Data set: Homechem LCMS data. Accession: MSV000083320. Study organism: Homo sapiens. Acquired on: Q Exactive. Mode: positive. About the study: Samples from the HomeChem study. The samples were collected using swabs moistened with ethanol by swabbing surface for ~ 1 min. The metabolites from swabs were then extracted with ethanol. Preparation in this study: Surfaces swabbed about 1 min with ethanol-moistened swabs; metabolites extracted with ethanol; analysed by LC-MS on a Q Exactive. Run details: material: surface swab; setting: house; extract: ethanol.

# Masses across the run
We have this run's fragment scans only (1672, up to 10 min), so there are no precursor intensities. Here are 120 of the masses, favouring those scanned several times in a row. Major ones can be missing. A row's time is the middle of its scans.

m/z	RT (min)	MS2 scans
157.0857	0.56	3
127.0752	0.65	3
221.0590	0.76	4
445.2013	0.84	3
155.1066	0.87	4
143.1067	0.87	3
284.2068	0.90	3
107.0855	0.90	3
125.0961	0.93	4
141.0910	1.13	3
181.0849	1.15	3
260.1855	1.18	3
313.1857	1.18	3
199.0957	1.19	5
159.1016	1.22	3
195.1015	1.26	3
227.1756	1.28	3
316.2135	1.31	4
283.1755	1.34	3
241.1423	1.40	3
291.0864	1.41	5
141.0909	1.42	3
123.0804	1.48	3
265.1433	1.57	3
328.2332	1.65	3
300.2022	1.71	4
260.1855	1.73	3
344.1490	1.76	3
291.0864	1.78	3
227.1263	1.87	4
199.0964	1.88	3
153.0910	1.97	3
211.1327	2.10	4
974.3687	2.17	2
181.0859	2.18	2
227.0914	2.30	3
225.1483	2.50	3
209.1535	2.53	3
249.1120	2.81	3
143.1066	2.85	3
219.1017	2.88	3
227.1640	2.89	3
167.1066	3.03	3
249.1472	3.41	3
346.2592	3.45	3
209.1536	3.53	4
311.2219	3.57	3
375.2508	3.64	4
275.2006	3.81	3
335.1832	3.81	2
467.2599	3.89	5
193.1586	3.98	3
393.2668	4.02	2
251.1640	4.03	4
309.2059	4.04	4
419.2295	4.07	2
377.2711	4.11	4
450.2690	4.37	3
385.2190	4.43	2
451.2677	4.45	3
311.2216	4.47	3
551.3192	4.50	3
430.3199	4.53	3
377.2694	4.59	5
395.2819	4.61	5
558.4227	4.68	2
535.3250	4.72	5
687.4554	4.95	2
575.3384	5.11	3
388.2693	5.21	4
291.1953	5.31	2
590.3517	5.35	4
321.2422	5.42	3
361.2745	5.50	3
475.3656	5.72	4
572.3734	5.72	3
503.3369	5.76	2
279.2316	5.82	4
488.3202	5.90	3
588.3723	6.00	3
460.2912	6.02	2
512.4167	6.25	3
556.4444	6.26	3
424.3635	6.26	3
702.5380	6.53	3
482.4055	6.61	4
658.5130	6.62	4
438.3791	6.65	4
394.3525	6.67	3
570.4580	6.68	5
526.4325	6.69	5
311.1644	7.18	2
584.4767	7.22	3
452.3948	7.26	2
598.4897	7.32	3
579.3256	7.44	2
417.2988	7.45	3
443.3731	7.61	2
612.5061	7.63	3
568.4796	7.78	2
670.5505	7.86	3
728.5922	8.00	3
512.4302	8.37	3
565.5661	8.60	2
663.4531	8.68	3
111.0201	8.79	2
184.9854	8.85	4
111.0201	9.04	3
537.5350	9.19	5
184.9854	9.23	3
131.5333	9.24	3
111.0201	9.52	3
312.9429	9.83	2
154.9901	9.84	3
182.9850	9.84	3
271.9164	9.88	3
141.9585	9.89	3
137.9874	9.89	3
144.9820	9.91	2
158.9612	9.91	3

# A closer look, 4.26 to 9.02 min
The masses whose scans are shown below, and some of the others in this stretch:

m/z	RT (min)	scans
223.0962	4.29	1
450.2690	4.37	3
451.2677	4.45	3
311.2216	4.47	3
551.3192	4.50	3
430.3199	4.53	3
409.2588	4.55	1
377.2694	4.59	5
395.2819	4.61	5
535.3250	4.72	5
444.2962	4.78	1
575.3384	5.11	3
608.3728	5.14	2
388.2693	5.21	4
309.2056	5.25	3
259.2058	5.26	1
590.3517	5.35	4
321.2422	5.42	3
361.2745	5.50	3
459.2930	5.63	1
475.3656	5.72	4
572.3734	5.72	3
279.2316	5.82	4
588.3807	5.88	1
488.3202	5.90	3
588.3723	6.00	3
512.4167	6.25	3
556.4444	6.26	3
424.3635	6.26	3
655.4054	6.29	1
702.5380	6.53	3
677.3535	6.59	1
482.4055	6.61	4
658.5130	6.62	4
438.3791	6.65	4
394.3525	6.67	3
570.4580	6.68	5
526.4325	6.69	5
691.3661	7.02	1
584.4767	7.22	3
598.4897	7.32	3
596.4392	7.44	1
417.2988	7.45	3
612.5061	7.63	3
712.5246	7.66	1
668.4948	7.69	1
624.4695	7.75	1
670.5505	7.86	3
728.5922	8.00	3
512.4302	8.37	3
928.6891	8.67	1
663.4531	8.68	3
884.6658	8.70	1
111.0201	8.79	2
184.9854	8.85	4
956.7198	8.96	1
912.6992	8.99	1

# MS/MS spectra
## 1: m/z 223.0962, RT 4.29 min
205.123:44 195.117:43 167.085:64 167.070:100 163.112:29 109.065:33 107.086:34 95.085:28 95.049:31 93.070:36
Composition C12H15O4+; not identified further. May be an in-source fragment.
Peak assignments:
- 93.070 C7H9+
- 95.049 C6H7O+
- 95.085 C7H11+
- 107.086 C8H11+
- 109.065 C7H9O+
- 167.070 C9H11O3+ (C3H4O lost)

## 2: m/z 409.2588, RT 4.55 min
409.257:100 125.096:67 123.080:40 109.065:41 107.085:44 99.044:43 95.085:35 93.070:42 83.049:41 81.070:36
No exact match. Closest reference: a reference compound, CC(=O)OC1C(=O)C(C)=C(CCC(C)CC(=O)O)C2(C)CCCC(C)(C)C12 ([M+H]+ 379.2479), shifted by +30.0106 (+CH2O). That gives C23H36O6 ([M+H]+). Treat the relationship as a lead only.
Peak assignments:
- 81.070 C6H9+
- 93.070 C7H9+
- 95.085 C7H11+
- 99.044 C5H7O2+
- 107.085 C8H11+
- 109.065 C7H9O+
- 123.080 C8H11O+
- 125.096 C8H13O+
- 409.257 C23H37O6+ (precursor)

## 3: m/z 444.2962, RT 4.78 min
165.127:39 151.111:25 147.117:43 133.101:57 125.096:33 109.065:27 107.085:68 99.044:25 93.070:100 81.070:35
Level 3: related to the [M+NH4]+ ion of Bonactin, CCC(O)CC1CCC(C(C)C(=O)OC(C)CC2CCC(C(C)C(=O)O)O2)O1, with +C2H2 (+26.0157 Da). Likely C23H38O7, observed as [M+NH4]+. The link is tentative.
Peak assignments:
- 81.070 C6H9+
- 93.070 C7H9+
- 107.085 C8H11+
- 109.065 C7H9O+
- 125.096 C8H13O+
- 133.101 C10H13+
- 147.117 C11H15+
- 151.111 C10H15O+
- 165.127 C11H17O+

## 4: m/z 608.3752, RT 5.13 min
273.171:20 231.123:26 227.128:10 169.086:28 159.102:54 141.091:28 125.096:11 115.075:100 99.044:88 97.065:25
Ranked ion formulas (unconfirmed): C31H55NNaO9+ 0.14. Small ions: 159.102 C8H15O3+, 141.091 C8H13O2+, 125.096 C8H13O+, 115.075 C6H11O2+, 99.044 C5H7O2+, 97.065 C6H9O+.

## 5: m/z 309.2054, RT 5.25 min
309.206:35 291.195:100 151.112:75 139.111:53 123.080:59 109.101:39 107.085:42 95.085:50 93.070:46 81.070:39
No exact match. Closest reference: FA 18:3;O2 ([M+H-H2O]+ 293.2111), shifted by +15.9949 (+O). Ion formula C18H29O4+. Most simply an extra oxygen (hydroxylated or oxidized form), position undetermined. The link is tentative.
Peak assignments:
- 81.070 C6H9+
- 93.070 C7H9+
- 95.085 C7H11+
- 107.085 C8H11+
- 109.101 C8H13+
- 123.080 C8H11O+
- 139.111 C9H15O+
- 151.112 C10H15O+
- 291.195 C18H27O3+ (H2O lost)
- 309.206 C18H29O4+ (precursor)

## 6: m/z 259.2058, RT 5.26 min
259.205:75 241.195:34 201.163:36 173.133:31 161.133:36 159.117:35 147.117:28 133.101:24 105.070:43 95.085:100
Composition C18H27O+; not identified further.
Peak assignments:
- 95.085 C7H11+
- 105.070 C8H9+
- 133.101 C10H13+
- 147.117 C11H15+
- 159.117 C12H15+
- 161.133 C12H17+ (C6H10O lost)
- 173.133 C13H17+ (C5H10O lost)
- 201.163 C15H21+ (C3H6O lost)
- 241.195 C18H25+ (H2O lost)
- 259.205 C18H27O+ (precursor)

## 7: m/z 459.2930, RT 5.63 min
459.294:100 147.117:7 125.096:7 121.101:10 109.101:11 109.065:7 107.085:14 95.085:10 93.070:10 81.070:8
Level 4: C24H42O8 | [M+H]+.
Peak assignments:
- 81.070 C6H9+
- 93.070 C7H9+
- 95.085 C7H11+
- 107.085 C8H11+
- 109.065 C7H9O+
- 109.101 C8H13+
- 121.101 C9H13+
- 125.096 C8H13O+
- 147.117 C11H15+
- 459.294 C24H43O8+ (precursor)

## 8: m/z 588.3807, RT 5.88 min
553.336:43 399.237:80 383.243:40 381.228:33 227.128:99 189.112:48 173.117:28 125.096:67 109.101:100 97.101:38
Small ions: 173.117 C9H17O3+, 125.096 C8H13O+, 109.101 C8H13+, 97.101 C7H13+.

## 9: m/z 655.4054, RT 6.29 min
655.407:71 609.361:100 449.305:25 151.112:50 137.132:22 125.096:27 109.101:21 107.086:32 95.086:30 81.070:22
Small ions: 151.112 C10H15O+, 137.132 C10H17+, 125.096 C8H13O+, 109.101 C8H13+, 107.086 C8H11+, 95.086 C7H11+, 81.070 C6H9+.

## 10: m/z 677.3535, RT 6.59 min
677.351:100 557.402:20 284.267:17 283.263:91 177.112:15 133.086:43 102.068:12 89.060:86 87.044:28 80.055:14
Ranked ion formulas (unconfirmed): C36H53O12+ 0.38. Small ions: 133.086 C6H13O3+, 89.060 C4H9O2+, 87.044 C4H7O2+.

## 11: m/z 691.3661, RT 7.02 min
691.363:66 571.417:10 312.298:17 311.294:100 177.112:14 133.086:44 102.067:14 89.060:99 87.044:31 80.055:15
Ranked ion formulas (unconfirmed): C30H60O15P+ 0.21; C35H56NaO12+ 0.16. Small ions: 133.086 C6H13O3+, 89.060 C4H9O2+, 87.044 C4H7O2+.

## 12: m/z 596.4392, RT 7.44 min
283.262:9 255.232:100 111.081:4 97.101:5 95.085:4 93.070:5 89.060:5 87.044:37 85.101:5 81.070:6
Tentative composition C30H62NO10+.
Peak assignments:
- 81.070 C6H9+
- 85.101 C6H13+
- 87.044 C4H7O2+
- 89.060 C4H9O2+
- 93.070 C7H9+
- 95.085 C7H11+
- 97.101 C7H13+
- 111.081 C7H11O+
- 255.232 C16H31O2+
- 283.262 C18H35O2+

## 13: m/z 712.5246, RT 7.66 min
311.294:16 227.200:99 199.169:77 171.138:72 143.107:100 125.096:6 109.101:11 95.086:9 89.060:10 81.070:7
[M+NH4]+ of C36H70O12; best candidate, uncertain: CCCCCCCCCC(=O)OCCOCCOCCOCCOCCOCCOCCOCCOCCOC(=O)CCCCCCC.
Candidates for C36H70O12 [M+NH4]+, with the chance of each:
- CCCCCCCCCC(=O)OCCOCCOCCOCCOCCOCCOCCOCCOCCOC(=O)CCCCCCC: 0.63
- CCCCCCCCCC(=O)OCCOCCOCCOCCOCCOCCOCCOCCOCCOC(=O)C(CC)CCCC: 0.14
- CCCCCCCCCCCC(=O)OCCOCCOCCOCCOCCOCCOCCOCCOCCOC(=O)CCCCC: 0.03
- none of these: 0.20
Peak assignments:
- 81.070 C6H9+
- 89.060 C4H9O2+
- 95.086 C7H11+
- 109.101 C8H13+
- 125.096 C8H13O+
- 143.107 C8H15O2+
- 171.138 C10H19O2+
- 199.169 C12H23O2+
- 227.200 C14H27O2+
- 311.294 C20H39O2+

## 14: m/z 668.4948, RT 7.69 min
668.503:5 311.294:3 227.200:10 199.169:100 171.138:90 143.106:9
[M+NH4]+ of C34H66O11; best candidate, uncertain: CCCCCCCCCC(=O)OCCOCCOCCOCCOCCOCCOCCOCCOC(=O)CCCCCCC.
Candidates for C34H66O11 [M+NH4]+, with the chance of each:
- CCCCCCCCCC(=O)OCCOCCOCCOCCOCCOCCOCCOCCOC(=O)CCCCCCC: 0.51
- CCCCCCCCCC(=O)OCCOCCOCCOCCOCCOCCOCCOCCOC(=O)C(CC)CCCC: 0.18
- none of these: 0.31
Peak assignments:
- 143.106 C8H15O2+
- 171.138 C10H19O2+
- 199.169 C12H23O2+
- 227.200 C14H27O2+

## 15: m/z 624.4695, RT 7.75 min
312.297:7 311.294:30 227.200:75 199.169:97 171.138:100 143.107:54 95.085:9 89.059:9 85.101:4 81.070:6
[M+NH4]+ of C32H62O10; best candidate, uncertain: CCCCCCCCCC(=O)OCCOCCOCCOCCOCCOCCOCCOC(=O)CCCCCCC. Class: Fatty Acyls.
Candidates for C32H62O10 [M+NH4]+, with the chance of each:
- CCCCCCCCCC(=O)OCCOCCOCCOCCOCCOCCOCCOC(=O)CCCCCCC: 0.51
- CCCCCCCCCC(=O)OCCOCCOCCOCCOCCOCCOCCOC(=O)C(CC)CCCC: 0.15
- none of these: 0.34
Peak assignments:
- 81.070 C6H9+
- 89.059 C4H9O2+
- 95.085 C7H11+
- 143.107 C8H15O2+
- 171.138 C10H19O2+
- 199.169 C12H23O2+
- 227.200 C14H27O2+
- 311.294 C20H39O2+

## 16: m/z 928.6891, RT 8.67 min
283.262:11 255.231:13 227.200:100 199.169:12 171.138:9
[M+NH4]+ of C48H94O15; a weak lead is CCCCCCCCCCCC(=O)OCCOCCOCCOCCOCCOCCOCCOCCOCCOCCOCCOCCOC(=O)CCCCCCCCCCC or something close to it. Class: Glycerolipids.
Peak assignments:
- 171.138 C10H19O2+
- 199.169 C12H23O2+
- 227.200 C14H27O2+
- 255.231 C16H31O2+
- 283.262 C18H35O2+

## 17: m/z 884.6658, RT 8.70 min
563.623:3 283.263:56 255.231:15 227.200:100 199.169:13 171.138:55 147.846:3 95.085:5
Ion C46H94NO14+, likely [M+NH4]+ of C46H90O14; structure open.
Peak assignments:
- 95.085 C7H11+
- 171.138 C10H19O2+
- 199.169 C12H23O2+
- 227.200 C14H27O2+
- 255.231 C16H31O2+
- 283.263 C18H35O2+

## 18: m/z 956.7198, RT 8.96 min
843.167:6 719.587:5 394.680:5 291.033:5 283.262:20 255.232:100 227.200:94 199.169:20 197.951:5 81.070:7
Ion C50H102NO15+, likely [M+NH4]+ of C50H98O15; structure open. Class: Glycerolipids.
Candidates for C50H98O15 [M+NH4]+, with the chance of each:
- CCCCCCCCCCCCCC(=O)OCCOCCOCCOCCOCCOCCOCCOCCOCCOCCOCCOCCOC(=O)CCCCCCCCCCC (in silico): 0.22
- none of these: 0.78
Peak assignments:
- 81.070 C6H9+
- 199.169 C12H23O2+
- 227.200 C14H27O2+
- 255.232 C16H31O2+
- 283.262 C18H35O2+
- 291.033 C10H11O10+

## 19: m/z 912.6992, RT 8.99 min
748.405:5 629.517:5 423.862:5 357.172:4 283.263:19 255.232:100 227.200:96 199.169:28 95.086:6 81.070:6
Small ions: 95.086 C7H11+, 81.070 C6H9+.

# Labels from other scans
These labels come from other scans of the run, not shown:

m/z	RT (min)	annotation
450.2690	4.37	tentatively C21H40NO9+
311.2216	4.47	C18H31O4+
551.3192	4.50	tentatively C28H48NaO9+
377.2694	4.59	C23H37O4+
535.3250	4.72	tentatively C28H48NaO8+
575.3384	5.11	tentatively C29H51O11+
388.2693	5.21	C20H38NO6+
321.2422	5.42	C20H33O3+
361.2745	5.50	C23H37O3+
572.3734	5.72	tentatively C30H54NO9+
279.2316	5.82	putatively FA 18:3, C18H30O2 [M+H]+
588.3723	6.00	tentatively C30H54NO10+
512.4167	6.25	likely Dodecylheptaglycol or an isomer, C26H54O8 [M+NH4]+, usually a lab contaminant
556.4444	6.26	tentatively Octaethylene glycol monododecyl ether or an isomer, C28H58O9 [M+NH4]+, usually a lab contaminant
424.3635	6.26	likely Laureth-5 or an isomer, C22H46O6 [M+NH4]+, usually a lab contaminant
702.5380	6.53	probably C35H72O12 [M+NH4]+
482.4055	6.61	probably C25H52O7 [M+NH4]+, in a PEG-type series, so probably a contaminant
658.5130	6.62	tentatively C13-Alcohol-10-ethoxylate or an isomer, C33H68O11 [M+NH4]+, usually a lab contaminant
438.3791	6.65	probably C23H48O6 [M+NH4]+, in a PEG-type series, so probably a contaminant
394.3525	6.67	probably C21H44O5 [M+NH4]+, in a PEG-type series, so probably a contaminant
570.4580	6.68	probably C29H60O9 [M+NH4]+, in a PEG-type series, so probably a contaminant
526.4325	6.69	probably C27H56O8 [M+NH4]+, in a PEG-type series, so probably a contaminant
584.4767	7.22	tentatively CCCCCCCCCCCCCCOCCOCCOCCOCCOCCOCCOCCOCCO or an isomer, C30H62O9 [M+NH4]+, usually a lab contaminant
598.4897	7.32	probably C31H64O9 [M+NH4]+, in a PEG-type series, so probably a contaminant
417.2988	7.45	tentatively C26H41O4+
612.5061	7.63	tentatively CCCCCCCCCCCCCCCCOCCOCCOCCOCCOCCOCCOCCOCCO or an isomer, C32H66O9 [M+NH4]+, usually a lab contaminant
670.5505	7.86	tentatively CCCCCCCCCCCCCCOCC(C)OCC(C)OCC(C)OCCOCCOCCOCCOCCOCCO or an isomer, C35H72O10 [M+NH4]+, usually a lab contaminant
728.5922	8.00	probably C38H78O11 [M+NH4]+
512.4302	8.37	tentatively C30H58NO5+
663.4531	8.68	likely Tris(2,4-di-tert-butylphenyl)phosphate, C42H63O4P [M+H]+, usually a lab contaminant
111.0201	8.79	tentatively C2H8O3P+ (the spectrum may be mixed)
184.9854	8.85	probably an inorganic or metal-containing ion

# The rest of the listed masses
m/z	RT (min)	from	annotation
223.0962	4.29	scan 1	C12H15O4+
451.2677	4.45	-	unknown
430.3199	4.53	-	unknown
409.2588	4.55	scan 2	probably C23H36O6 [M+H]+
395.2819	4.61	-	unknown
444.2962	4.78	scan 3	probably C23H38O7 [M+NH4]+
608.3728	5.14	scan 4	unknown
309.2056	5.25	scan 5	C18H29O4+
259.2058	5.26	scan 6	C18H27O+
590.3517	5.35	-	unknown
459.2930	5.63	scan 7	probably C24H42O8 [M+H]+
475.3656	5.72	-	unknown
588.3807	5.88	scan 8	unknown
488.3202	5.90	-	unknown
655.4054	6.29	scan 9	unknown
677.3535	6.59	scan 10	unknown
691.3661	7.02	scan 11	unknown
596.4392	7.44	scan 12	tentatively C30H62NO10+
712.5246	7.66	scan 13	tentatively CCCCCCCCCC(=O)OCCOCCOCCOCCOCCOCCOCCOCCOCCOC(=O)CCCCCCC, C36H70O12 [M+NH4]+, usually a lab contaminant
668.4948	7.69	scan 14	tentatively CCCCCCCCCC(=O)OCCOCCOCCOCCOCCOCCOCCOCCOC(=O)CCCCCCC, C34H66O11 [M+NH4]+, usually a lab contaminant
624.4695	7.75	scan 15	tentatively CCCCCCCCCC(=O)OCCOCCOCCOCCOCCOCCOCCOC(=O)CCCCCCC, C32H62O10 [M+NH4]+, usually a lab contaminant
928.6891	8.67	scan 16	tentatively CCCCCCCCCCCC(=O)OCCOCCOCCOCCOCCOCCOCCOCCOCCOCCOCCOCCOC(=O)CCCCCCCCCCC or an isomer, C48H94O15 [M+NH4]+, usually a lab contaminant
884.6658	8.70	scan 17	probably C46H90O14 [M+NH4]+
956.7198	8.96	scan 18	probably C50H98O15 [M+NH4]+
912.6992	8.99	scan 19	unknown